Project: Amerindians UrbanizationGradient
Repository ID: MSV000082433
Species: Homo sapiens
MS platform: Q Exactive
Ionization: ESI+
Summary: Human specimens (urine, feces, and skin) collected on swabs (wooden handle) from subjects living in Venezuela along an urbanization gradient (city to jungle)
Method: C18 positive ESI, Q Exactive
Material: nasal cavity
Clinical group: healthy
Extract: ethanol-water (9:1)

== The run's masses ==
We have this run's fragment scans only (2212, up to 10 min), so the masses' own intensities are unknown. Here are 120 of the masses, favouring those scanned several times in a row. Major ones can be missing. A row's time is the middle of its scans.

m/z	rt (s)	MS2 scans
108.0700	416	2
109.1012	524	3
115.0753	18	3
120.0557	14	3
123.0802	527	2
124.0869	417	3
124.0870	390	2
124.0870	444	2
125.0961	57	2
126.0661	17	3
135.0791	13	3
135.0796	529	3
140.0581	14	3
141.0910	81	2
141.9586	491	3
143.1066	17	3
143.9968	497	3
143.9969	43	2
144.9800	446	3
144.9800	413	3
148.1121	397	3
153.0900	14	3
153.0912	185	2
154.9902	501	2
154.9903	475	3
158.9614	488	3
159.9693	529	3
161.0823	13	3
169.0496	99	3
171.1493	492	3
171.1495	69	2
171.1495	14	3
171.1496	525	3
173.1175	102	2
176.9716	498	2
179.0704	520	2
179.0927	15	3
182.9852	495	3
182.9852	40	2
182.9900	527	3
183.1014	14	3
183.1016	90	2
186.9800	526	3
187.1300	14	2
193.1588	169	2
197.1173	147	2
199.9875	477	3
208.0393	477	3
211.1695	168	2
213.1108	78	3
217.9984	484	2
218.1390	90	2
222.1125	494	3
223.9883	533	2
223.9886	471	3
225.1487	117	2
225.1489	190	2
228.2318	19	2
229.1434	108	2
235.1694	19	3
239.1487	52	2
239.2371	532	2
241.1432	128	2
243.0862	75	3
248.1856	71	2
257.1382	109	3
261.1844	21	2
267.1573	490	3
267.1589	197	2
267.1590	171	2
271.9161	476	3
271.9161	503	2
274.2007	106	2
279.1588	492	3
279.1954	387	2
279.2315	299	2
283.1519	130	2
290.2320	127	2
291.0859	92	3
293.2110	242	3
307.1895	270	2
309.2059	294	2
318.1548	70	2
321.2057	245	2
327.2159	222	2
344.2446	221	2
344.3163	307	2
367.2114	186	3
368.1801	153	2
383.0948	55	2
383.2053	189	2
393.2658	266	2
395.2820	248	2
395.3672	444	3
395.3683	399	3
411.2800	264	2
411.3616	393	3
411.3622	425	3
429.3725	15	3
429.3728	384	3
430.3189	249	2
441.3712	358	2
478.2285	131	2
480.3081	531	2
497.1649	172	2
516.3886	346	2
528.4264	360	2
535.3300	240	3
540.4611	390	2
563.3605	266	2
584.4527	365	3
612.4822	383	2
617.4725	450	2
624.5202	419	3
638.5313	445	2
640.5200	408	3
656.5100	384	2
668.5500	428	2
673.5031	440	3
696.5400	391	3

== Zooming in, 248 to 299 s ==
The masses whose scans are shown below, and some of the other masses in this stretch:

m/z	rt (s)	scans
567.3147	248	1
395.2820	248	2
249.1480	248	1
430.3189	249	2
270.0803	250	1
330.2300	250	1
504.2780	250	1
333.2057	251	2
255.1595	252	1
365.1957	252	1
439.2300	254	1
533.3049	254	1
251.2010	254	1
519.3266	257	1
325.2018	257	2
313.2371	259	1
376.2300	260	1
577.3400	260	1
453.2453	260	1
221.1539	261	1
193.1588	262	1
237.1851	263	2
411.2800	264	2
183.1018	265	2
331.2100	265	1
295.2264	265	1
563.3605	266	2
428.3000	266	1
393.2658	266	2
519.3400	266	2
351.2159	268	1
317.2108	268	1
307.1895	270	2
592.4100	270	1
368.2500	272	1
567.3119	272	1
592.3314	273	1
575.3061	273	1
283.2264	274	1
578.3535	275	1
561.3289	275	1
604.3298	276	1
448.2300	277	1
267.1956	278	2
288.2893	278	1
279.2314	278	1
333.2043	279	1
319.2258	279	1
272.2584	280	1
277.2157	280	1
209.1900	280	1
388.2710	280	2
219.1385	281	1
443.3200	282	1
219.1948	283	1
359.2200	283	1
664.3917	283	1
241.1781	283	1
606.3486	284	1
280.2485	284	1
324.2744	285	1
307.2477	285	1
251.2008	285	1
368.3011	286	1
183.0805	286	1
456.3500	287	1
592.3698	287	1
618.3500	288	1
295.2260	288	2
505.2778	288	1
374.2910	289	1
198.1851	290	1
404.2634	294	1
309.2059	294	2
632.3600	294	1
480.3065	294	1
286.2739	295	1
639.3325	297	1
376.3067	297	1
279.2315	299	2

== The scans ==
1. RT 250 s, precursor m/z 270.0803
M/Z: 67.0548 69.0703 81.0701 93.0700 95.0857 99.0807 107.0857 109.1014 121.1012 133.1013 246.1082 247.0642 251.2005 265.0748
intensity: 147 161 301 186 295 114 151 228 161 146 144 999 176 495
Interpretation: Fragments with one fitting formula: 109.1014 C8H13+, 107.0857 C8H11+, 99.0807 C6H11O+, 95.0857 C7H11+, 93.0700 C7H9+, 81.0701 C6H9+, 69.0703 C5H9+, 67.0548 C5H7+. No formula scored well. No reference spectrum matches.

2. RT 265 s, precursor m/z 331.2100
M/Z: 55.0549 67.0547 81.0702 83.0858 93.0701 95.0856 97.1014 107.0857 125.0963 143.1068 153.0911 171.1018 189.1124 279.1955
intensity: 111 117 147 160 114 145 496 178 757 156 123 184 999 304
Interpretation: C17H31O6+; most likely C17H30O6 as [M+H]+. No structure assigned. Confidence 0.95.
Annotated peaks:
  189.1124 C9H17O4+
  171.1018 C9H15O3+
  153.0911 C9H13O2+
  143.1068 C8H15O2+
  107.0857 C8H11+
  97.1014 C7H13+
  95.0856 C7H11+
  93.0701 C7H9+
  83.0858 C6H11+
  81.0702 C6H9+
  67.0547 C5H7+
  55.0549 C4H7+
Ranked candidates for C17H30O6 [M+H]+:
  O=C(O)CCCCCCCOC(=O)CCCCCCCC(=O)O (in silico), p=0.10
  none of these, p=0.90

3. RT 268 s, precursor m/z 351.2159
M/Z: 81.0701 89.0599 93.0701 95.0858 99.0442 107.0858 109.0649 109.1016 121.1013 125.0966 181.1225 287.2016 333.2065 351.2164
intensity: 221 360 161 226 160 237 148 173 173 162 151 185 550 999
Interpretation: Best ion formula, uncertain: C20H31O5+. Confidence 0.74.
Annotated peaks:
  351.2164 C20H31O5+ (precursor)
  333.2065 C20H29O4+ (H2O lost)
  287.2016 C19H27O2+ (CH2O2 + H2O lost)
  181.1225 C11H17O2+
  109.1016 C8H13+
  109.0649 C7H9O+
  107.0858 C8H11+
  99.0442 C5H7O2+
  95.0858 C7H11+
  93.0701 C7H9+
  81.0701 C6H9+

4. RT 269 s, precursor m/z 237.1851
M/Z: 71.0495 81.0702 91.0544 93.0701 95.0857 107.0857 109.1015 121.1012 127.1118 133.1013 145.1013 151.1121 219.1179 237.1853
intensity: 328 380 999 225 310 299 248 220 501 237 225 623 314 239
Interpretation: The ion is C15H25O2+. Confidence 1.00.
Annotated peaks:
  237.1853 C15H25O2+ (precursor)
  151.1121 C10H15O+ (C5H10O lost)
  127.1118 C8H15O+
  109.1015 C8H13+
  107.0857 C8H11+
  95.0857 C7H11+
  93.0701 C7H9+
  91.0544 C7H7+
  81.0702 C6H9+
  71.0495 C4H7O+

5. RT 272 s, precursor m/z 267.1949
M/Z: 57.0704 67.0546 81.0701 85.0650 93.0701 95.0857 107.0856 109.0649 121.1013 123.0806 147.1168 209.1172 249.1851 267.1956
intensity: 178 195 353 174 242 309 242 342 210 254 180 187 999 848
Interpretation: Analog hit: FA 18:2;O3 | [M+H-2H2O]+ | delta -26.0157 | -C2H2. (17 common, 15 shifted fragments) Ion formula C16H27O3+. The link is tentative.
Annotated peaks:
  267.1956 C16H27O3+ (precursor)
  249.1851 C16H25O2+ (H2O lost)
  147.1168 C11H15+
  109.0649 C7H9O+
  107.0856 C8H11+
  95.0857 C7H11+
  93.0701 C7H9+
  81.0701 C6H9+
  67.0546 C5H7+
  57.0704 C4H9+

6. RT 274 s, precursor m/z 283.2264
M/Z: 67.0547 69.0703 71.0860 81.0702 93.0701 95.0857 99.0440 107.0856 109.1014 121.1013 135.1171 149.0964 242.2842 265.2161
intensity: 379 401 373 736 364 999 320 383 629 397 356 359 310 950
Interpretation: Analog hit: 8-hydroxy-8-(3-octyloxiran-2-yl)octanoic acid | CCCCCCCCC1OC1C(O)CCCCCCC(=O)O | [M+H-H2O]+ | delta -14.0157 | -CH2. (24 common, 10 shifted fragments) Ion formula C17H31O3+. The formula is firmer than the structure.
Annotated peaks:
  265.2161 C17H29O2+ (H2O lost)
  149.0964 C10H13O+
  135.1171 C10H15+
  109.1014 C8H13+
  107.0856 C8H11+
  95.0857 C7H11+
  93.0701 C7H9+
  81.0702 C6H9+
  71.0860 C5H11+
  69.0703 C5H9+
  67.0547 C5H7+

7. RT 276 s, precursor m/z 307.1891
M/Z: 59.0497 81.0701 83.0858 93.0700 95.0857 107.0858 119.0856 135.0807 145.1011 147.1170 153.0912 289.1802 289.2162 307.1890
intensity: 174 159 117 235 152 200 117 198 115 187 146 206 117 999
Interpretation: The ion is C18H27O4+. Confidence 0.99.
Annotated peaks:
  307.1890 C18H27O4+ (precursor)
  289.1802 C18H25O3+ (H2O lost)
  153.0912 C9H13O2+
  147.1170 C11H15+
  145.1011 C11H13+
  135.0807 C9H11O+
  119.0856 C9H11+
  107.0858 C8H11+
  95.0857 C7H11+
  93.0700 C7H9+
  83.0858 C6H11+
  81.0701 C6H9+
  59.0497 C3H7O+

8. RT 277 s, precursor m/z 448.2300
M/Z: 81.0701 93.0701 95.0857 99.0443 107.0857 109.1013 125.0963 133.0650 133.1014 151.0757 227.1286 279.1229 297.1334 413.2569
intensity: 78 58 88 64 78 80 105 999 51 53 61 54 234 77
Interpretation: Fragments with one fitting formula: 109.1013 C8H13+, 107.0857 C8H11+, 99.0443 C5H7O2+, 95.0857 C7H11+, 93.0701 C7H9+, 81.0701 C6H9+. Candidate ion formulas, none certain: C19H34N3O9+, score 0.18. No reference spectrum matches.

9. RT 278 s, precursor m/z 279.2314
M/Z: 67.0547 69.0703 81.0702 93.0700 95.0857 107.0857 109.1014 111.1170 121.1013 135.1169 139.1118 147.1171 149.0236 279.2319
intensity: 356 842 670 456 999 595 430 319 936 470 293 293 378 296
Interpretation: The ion is C18H31O2+. Confidence 1.00. Likely class: Fatty Acyls.
Annotated peaks:
  279.2319 C18H31O2+ (precursor)
  147.1171 C11H15+
  139.1118 C9H15O+
  135.1169 C10H15+
  111.1170 C8H15+
  109.1014 C8H13+
  107.0857 C8H11+
  95.0857 C7H11+
  93.0700 C7H9+
  81.0702 C6H9+
  69.0703 C5H9+
  67.0547 C5H7+

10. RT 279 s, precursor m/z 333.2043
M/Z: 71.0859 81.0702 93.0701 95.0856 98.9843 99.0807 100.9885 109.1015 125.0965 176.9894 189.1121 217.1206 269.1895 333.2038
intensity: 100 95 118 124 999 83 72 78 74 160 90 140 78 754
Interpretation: The ion is C18H30NaO4+. This ion alone may not settle the call. Confidence 0.94.
Annotated peaks:
  333.2038 C18H30NaO4+ (precursor)
  269.1895 C17H26NaO+ (CH2O2 + H2O lost)
  217.1206 C12H18NaO2+
  189.1121 C9H17O4+
  109.1015 C8H13+
  99.0807 C6H11O+
  95.0856 C7H11+
  93.0701 C7H9+
  81.0702 C6H9+
  71.0859 C5H11+

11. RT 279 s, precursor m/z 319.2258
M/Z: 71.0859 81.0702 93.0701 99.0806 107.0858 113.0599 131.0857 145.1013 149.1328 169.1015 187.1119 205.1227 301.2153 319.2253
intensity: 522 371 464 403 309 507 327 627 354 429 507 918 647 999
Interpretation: The ion is C20H31O3+. Confidence 1.00.
Annotated peaks:
  319.2253 C20H31O3+ (precursor)
  301.2153 C20H29O2+ (H2O lost)
  205.1227 C13H17O2+
  187.1119 C13H15O+
  169.1015 C13H13+
  149.1328 C11H17+
  145.1013 C11H13+
  131.0857 C10H11+
  113.0599 C6H9O2+
  107.0858 C8H11+
  99.0806 C6H11O+
  93.0701 C7H9+
  81.0702 C6H9+
  71.0859 C5H11+

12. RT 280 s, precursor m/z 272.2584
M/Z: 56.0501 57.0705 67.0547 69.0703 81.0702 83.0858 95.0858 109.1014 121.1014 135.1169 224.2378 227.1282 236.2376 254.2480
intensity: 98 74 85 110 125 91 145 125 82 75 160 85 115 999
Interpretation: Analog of SPB 17:1;O2; mass difference -14.0157, -CH2. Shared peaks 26, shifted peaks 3. That gives C16H33NO2 ([M+H]+). Most simply one CH2 fewer (demethylated form or lower homolog), position undetermined. The formula is firmer than the structure.
Annotated peaks:
  254.2480 C16H32NO+ (H2O lost)
  236.2376 C16H30N+ (2 H2O lost)
  224.2378 C15H30N+ (CH4O2 lost)
  135.1169 C10H15+
  109.1014 C8H13+
  95.0858 C7H11+
  83.0858 C6H11+
  81.0702 C6H9+
  69.0703 C5H9+
  67.0547 C5H7+
  57.0705 C4H9+
  56.0501 C3H6N+

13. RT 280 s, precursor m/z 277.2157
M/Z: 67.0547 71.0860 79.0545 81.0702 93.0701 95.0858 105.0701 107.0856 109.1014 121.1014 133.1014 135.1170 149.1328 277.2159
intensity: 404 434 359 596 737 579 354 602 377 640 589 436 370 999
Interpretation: The ion is C18H29O2+. Confidence 1.00.
Annotated peaks:
  277.2159 C18H29O2+ (precursor)
  149.1328 C11H17+
  135.1170 C10H15+
  109.1014 C8H13+
  107.0856 C8H11+
  105.0701 C8H9+
  95.0858 C7H11+
  93.0701 C7H9+
  81.0702 C6H9+
  79.0545 C6H7+
  71.0860 C5H11+
  67.0547 C5H7+

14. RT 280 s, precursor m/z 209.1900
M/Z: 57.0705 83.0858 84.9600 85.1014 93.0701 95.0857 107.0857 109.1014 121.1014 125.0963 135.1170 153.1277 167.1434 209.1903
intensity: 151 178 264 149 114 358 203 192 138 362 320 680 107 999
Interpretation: The ion is C14H25O+. Confidence 1.00.
Annotated peaks:
  209.1903 C14H25O+ (precursor)
  167.1434 C11H19O+ (C3H6 lost)
  153.1277 C10H17O+ (C4H8 lost)
  135.1170 C10H15+ (C4H10O lost)
  109.1014 C8H13+
  107.0857 C8H11+
  95.0857 C7H11+
  93.0701 C7H9+
  85.1014 C6H13+
  83.0858 C6H11+
  57.0705 C4H9+

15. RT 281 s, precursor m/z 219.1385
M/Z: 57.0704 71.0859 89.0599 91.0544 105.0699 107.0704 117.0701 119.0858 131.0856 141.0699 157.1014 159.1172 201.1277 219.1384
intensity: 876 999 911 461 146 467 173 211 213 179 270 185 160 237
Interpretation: The ion is C14H19O2+. Confidence 1.00.
Annotated peaks:
  219.1384 C14H19O2+ (precursor)
  201.1277 C14H17O+ (H2O lost)
  159.1172 C12H15+ (C2H4O2 lost)
  157.1014 C12H13+ (C2H6O2 lost)
  141.0699 C11H9+
  131.0856 C10H11+ (C4H8O2 lost)
  119.0858 C9H11+
  117.0701 C9H9+
  105.0699 C8H9+
  91.0544 C7H7+
  71.0859 C5H11+
  57.0704 C4H9+

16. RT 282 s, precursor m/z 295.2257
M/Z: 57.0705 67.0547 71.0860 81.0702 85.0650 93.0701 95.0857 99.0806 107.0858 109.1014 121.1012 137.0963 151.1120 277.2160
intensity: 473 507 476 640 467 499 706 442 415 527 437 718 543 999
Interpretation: The ion is C18H31O3+. Confidence 1.00.
Annotated peaks:
  277.2160 C18H29O2+ (H2O lost)
  151.1120 C10H15O+
  137.0963 C9H13O+
  109.1014 C8H13+
  107.0858 C8H11+
  99.0806 C6H11O+
  95.0857 C7H11+
  93.0701 C7H9+
  85.0650 C5H9O+
  81.0702 C6H9+
  71.0860 C5H11+
  67.0547 C5H7+
  57.0705 C4H9+

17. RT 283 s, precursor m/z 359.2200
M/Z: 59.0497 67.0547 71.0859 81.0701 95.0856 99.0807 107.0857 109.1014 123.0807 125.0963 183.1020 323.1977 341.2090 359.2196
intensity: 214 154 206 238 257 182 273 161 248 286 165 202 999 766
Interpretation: Best ion formula, uncertain: C20H32NaO4+. This ion alone may not settle the call. Confidence 0.87.
Annotated peaks:
  359.2196 C20H32NaO4+ (precursor)
  341.2090 C20H30NaO3+ (H2O lost)
  183.1020 C10H15O3+
  109.1014 C8H13+
  107.0857 C8H11+
  99.0807 C6H11O+
  95.0856 C7H11+
  81.0701 C6H9+
  71.0859 C5H11+
  67.0547 C5H7+
  59.0497 C3H7O+

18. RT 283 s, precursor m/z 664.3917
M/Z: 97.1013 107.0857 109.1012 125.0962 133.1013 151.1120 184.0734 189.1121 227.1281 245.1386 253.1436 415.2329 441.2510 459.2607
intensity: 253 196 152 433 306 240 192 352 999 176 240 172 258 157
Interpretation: C32H58NO13+; most likely C32H54O13 as [M+NH4]+. No structure assigned. Confidence 0.98.
Annotated peaks:
  459.2607 C23H39O9+
  441.2510 C23H37O8+
  415.2329 C21H35O8+
  253.1436 C14H21O4+
  245.1386 C12H21O5+
  227.1281 C12H19O4+
  189.1121 C9H17O4+
  151.1120 C10H15O+
  109.1012 C8H13+
  107.0857 C8H11+
  97.1013 C7H13+

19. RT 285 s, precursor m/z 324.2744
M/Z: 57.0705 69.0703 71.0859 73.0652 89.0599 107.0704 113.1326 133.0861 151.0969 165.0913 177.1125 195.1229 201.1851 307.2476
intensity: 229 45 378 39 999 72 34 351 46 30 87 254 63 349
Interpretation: Tentatively CCCCCCCCOCCOCCOCCOCCO (C16H34O5, [M+NH4]+). Confidence 0.65. Likely class: Organooxygen compounds.
Annotated peaks:
  307.2476 C16H35O5+ (NH3 lost)
  195.1229 C8H19O5+
  177.1125 C8H17O4+
  151.0969 C6H15O4+
  107.0704 C4H11O3+
  89.0599 C4H9O2+
  71.0859 C5H11+
  69.0703 C5H9+
  57.0705 C4H9+
Ranked candidates for C16H34O5 [M+NH4]+:
  CCCCCCCCOCCOCCOCCOCCO, p=0.65
  none of these, p=0.35

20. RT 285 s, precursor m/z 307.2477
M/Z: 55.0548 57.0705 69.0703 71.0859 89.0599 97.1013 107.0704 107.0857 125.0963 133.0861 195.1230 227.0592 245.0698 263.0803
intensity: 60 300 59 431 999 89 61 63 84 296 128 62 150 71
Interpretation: Appears at about the same time as scan 19, and the two masses fit one molecule, C16H34O5, as [M+NH4]+ there and [M+H]+ here. The ion is then C16H35O5+.
Annotated peaks:
  195.1230 C8H19O5+
  107.0857 C8H11+
  107.0704 C4H11O3+
  97.1013 C7H13+
  89.0599 C4H9O2+
  71.0859 C5H11+
  69.0703 C5H9+
  57.0705 C4H9+
  55.0548 C4H7+

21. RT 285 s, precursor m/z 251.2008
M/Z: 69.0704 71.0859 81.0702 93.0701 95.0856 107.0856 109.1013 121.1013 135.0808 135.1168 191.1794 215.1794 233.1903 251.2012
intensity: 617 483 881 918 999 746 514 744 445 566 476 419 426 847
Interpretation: The ion is C16H27O2+. Confidence 1.00.
Annotated peaks:
  251.2012 C16H27O2+ (precursor)
  233.1903 C16H25O+ (H2O lost)
  215.1794 C16H23+ (2 H2O lost)
  191.1794 C14H23+ (C2H4O2 lost)
  135.1168 C10H15+
  135.0808 C9H11O+
  109.1013 C8H13+
  107.0856 C8H11+
  95.0856 C7H11+
  93.0701 C7H9+
  81.0702 C6H9+
  71.0859 C5H11+
  69.0704 C5H9+

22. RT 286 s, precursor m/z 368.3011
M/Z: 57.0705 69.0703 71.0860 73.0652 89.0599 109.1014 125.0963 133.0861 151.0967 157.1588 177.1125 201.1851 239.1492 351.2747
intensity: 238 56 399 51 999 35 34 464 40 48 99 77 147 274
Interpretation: C18H42NO6+; most likely C18H38O6 as [M+NH4]+. No structure assigned. Confidence 1.00. Likely class: Organooxygen compounds.
Annotated peaks:
  351.2747 C18H39O6+ (NH3 lost)
  239.1492 C10H23O6+
  201.1851 C12H25O2+
  177.1125 C8H17O4+
  157.1588 C10H21O+
  89.0599 C4H9O2+
  73.0652 C4H9O+
  71.0860 C5H11+
  69.0703 C5H9+
  57.0705 C4H9+
Ranked candidates for C18H38O6 [M+NH4]+:
  3,6,9,12,15-Pentaoxatricosan-1-ol, CCCCCCCCOCCOCCOCCOCCOCCO, p=0.29
  CCC(C)CCCCOCCOCCOCCOCCOCCO, p=0.11
  none of these, p=0.60

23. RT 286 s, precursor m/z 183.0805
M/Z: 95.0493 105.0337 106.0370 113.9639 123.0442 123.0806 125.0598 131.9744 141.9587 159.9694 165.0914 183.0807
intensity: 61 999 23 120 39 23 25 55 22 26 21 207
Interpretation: Best structure, with high confidence: Benzophenone, O=C(c1ccccc1)c1ccccc1 (C13H10O, [M+H]+). Confidence 0.95. Likely class: Benzene and substituted derivatives.
Annotated peaks:
  183.0807 C13H11O+ (precursor)
  105.0337 C7H5O+ benzoyl
  95.0493 C6H7O+ (C7H4 lost)
Ranked candidates for C13H10O [M+H]+:
  Benzophenone, O=C(c1ccccc1)c1ccccc1, p=0.95
  none of these, p=0.05

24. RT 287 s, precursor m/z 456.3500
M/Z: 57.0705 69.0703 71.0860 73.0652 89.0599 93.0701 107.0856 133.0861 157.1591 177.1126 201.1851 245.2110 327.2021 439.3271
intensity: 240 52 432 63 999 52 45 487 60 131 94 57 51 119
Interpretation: C22H50NO8+; most likely C22H46O8 as [M+NH4]+. No structure assigned. Confidence 1.00. Likely class: Organooxygen compounds.
Annotated peaks:
  439.3271 C22H47O8+ (NH3 lost)
  327.2021 C14H31O8+
  245.2110 C14H29O3+
  201.1851 C12H25O2+
  177.1126 C8H17O4+
  157.1591 C10H21O+
  107.0856 C8H11+
  93.0701 C7H9+
  89.0599 C4H9O2+
  73.0652 C4H9O+
  71.0860 C5H11+
  69.0703 C5H9+
  57.0705 C4H9+
Ranked candidates for C22H46O8 [M+NH4]+:
  CCCCCCCCOCCOCCOCCOCCOCCOCCOCCO, p=0.37
  CCCCC(CC)COCCOCCOCCOCCOCCOCCOCCO, p=0.06
  none of these, p=0.57

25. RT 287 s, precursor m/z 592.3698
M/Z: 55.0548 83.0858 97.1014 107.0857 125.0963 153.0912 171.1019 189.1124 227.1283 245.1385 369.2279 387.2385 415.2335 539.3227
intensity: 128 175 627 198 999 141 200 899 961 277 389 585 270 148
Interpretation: C29H54NO11+; most likely C29H50O11 as [M+NH4]+. No structure assigned. Confidence 1.00.
Annotated peaks:
  539.3227 C29H47O9+ (2 H2O + NH3 lost)
  415.2335 C21H35O8+
  387.2385 C20H35O7+
  369.2279 C20H33O6+
  245.1385 C12H21O5+
  227.1283 C12H19O4+
  189.1124 C9H17O4+
  171.1019 C9H15O3+
  153.0912 C9H13O2+
  107.0857 C8H11+
  97.1014 C7H13+
  83.0858 C6H11+
  55.0548 C4H7+

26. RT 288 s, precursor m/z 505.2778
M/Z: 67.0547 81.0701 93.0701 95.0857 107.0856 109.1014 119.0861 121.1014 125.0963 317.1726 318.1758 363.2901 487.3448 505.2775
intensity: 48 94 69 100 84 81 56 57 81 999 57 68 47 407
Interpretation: C26H42NaO8+; most likely C26H42O8 as [M+Na]+. No structure assigned. Confidence 0.93.
Annotated peaks:
  505.2775 C26H42NaO8+ (precursor)
  363.2901 C23H39O3+
  317.1726 C17H26NaO4+
  119.0861 C9H11+
  109.1014 C8H13+
  107.0856 C8H11+
  95.0857 C7H11+
  93.0701 C7H9+
  81.0701 C6H9+
  67.0547 C5H7+

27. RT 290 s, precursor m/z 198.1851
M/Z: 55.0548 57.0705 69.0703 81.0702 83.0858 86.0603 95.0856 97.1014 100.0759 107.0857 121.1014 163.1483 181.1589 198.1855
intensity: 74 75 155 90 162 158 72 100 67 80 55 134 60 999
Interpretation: C12H24NO+; most likely C12H23NO as [M+H]+. No structure assigned. Confidence 0.83.
Annotated peaks:
  198.1855 C12H24NO+ (precursor)
  181.1589 C12H21O+ (NH3 lost)
  163.1483 C12H19+ (H2O + NH3 lost)
  107.0857 C8H11+
  100.0759 C5H10NO+ (C7H14 lost)
  97.1014 C7H13+
  95.0856 C7H11+
  86.0603 C4H8NO+
  83.0858 C6H11+
  81.0702 C6H9+
  69.0703 C5H9+
  57.0705 C4H9+
  55.0548 C4H7+

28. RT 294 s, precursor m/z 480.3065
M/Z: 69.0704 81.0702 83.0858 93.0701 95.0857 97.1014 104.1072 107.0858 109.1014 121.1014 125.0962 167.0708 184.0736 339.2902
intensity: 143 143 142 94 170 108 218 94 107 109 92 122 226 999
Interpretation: The ion is C23H47NO7P+. Confidence 0.97. Likely class: Glycerophospholipids.
Annotated peaks:
  339.2902 C21H39O3+
  184.0736 C5H15NO4P+
  167.0708 C9H11O3+
  109.1014 C8H13+
  107.0858 C8H11+
  104.1072 C5H14NO+
  97.1014 C7H13+
  95.0857 C7H11+
  93.0701 C7H9+
  83.0858 C6H11+
  81.0702 C6H9+
  69.0704 C5H9+

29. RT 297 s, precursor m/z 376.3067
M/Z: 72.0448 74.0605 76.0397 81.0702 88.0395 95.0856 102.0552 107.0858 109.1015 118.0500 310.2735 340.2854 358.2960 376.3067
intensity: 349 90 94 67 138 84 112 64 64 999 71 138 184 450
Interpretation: The ion is C20H42NO5+. Confidence 1.00. Likely class: Carboxylic acids and derivatives.
Annotated peaks:
  376.3067 C20H42NO5+ (precursor)
  358.2960 C20H40NO4+ (H2O lost)
  340.2854 C20H38NO3+ (2 H2O lost)
  310.2735 C19H36NO2+
  118.0500 C4H8NO3+
  109.1015 C8H13+
  107.0858 C8H11+
  102.0552 C4H8NO2+
  95.0856 C7H11+
  88.0395 C3H6NO2+
  81.0702 C6H9+
  76.0397 C2H6NO2+
  74.0605 C3H8NO+
  72.0448 C3H6NO+

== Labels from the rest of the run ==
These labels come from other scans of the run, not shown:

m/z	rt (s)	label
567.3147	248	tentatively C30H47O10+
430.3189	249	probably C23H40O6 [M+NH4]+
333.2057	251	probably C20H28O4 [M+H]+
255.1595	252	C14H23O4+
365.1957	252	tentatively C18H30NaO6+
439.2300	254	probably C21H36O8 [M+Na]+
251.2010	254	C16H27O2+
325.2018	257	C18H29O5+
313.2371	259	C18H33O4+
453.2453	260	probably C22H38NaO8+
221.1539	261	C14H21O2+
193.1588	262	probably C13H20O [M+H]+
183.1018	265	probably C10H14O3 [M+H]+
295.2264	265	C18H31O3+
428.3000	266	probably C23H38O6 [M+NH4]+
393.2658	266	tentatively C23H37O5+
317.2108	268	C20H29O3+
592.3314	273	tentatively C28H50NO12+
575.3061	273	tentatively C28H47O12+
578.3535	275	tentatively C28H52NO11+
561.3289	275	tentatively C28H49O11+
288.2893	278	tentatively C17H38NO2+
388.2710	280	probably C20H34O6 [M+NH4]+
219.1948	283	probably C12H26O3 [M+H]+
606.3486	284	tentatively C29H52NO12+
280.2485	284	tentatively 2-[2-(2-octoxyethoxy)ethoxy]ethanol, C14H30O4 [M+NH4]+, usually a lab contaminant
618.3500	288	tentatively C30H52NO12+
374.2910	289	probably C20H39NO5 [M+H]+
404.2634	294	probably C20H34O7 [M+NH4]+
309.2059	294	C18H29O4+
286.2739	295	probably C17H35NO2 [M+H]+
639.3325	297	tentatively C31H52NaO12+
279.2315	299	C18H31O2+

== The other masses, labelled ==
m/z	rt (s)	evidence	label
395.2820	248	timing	probably [M+H-H2O]+ of the molecule that gives 430.3189 (C23H40O6)
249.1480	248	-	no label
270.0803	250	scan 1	no label
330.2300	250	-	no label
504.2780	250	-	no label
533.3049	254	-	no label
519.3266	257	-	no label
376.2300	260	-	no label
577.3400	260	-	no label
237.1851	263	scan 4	C15H25O2+
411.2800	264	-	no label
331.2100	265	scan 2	probably C17H30O6 [M+H]+
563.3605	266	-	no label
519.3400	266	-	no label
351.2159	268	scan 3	tentatively C20H31O5+
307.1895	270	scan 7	C18H27O4+
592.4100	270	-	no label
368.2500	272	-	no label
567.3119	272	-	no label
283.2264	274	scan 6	C17H31O3+
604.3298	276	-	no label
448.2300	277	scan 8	no label
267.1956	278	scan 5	C16H27O3+
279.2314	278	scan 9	C18H31O2+
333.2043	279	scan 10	probably C18H30NaO4+
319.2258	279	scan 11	C20H31O3+
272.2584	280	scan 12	probably C16H33NO2 [M+H]+
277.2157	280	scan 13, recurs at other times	C18H29O2+ (perhaps background, or a peak's tail)
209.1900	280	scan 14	C14H25O+
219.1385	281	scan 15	C14H19O2+
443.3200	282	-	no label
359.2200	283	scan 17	tentatively C20H32NaO4+
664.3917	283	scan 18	probably C32H54O13 [M+NH4]+
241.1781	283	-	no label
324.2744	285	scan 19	tentatively CCCCCCCCOCCOCCOCCOCCO, C16H34O5 [M+NH4]+, usually a lab contaminant
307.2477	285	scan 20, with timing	probably [M+H]+ of the molecule that gives 324.2744 (tentatively CCCCCCCCOCCOCCOCCOCCO), usually a lab contaminant
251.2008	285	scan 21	C16H27O2+
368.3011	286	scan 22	probably C18H38O6 [M+NH4]+
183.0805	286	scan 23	Benzophenone, C13H10O [M+H]+, usually a lab contaminant
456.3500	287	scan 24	probably C22H46O8 [M+NH4]+
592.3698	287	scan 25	probably C29H50O11 [M+NH4]+
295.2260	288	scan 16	C18H31O3+
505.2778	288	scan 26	probably C26H42O8 [M+Na]+
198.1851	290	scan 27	probably C12H23NO [M+H]+
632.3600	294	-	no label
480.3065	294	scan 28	C23H47NO7P+
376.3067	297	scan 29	C20H42NO5+

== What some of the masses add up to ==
- At 249 s, 2 masses probably come from one molecule, C23H40O6: 430.3189 [M+NH4]+ and 395.2820 [M+H-H2O]+.
- At 285 s, 2 masses probably come from one molecule, tentatively CCCCCCCCOCCOCCOCCOCCO (C16H34O5), usually a lab contaminant: 324.2744 [M+NH4]+ and 307.2477 [M+H]+.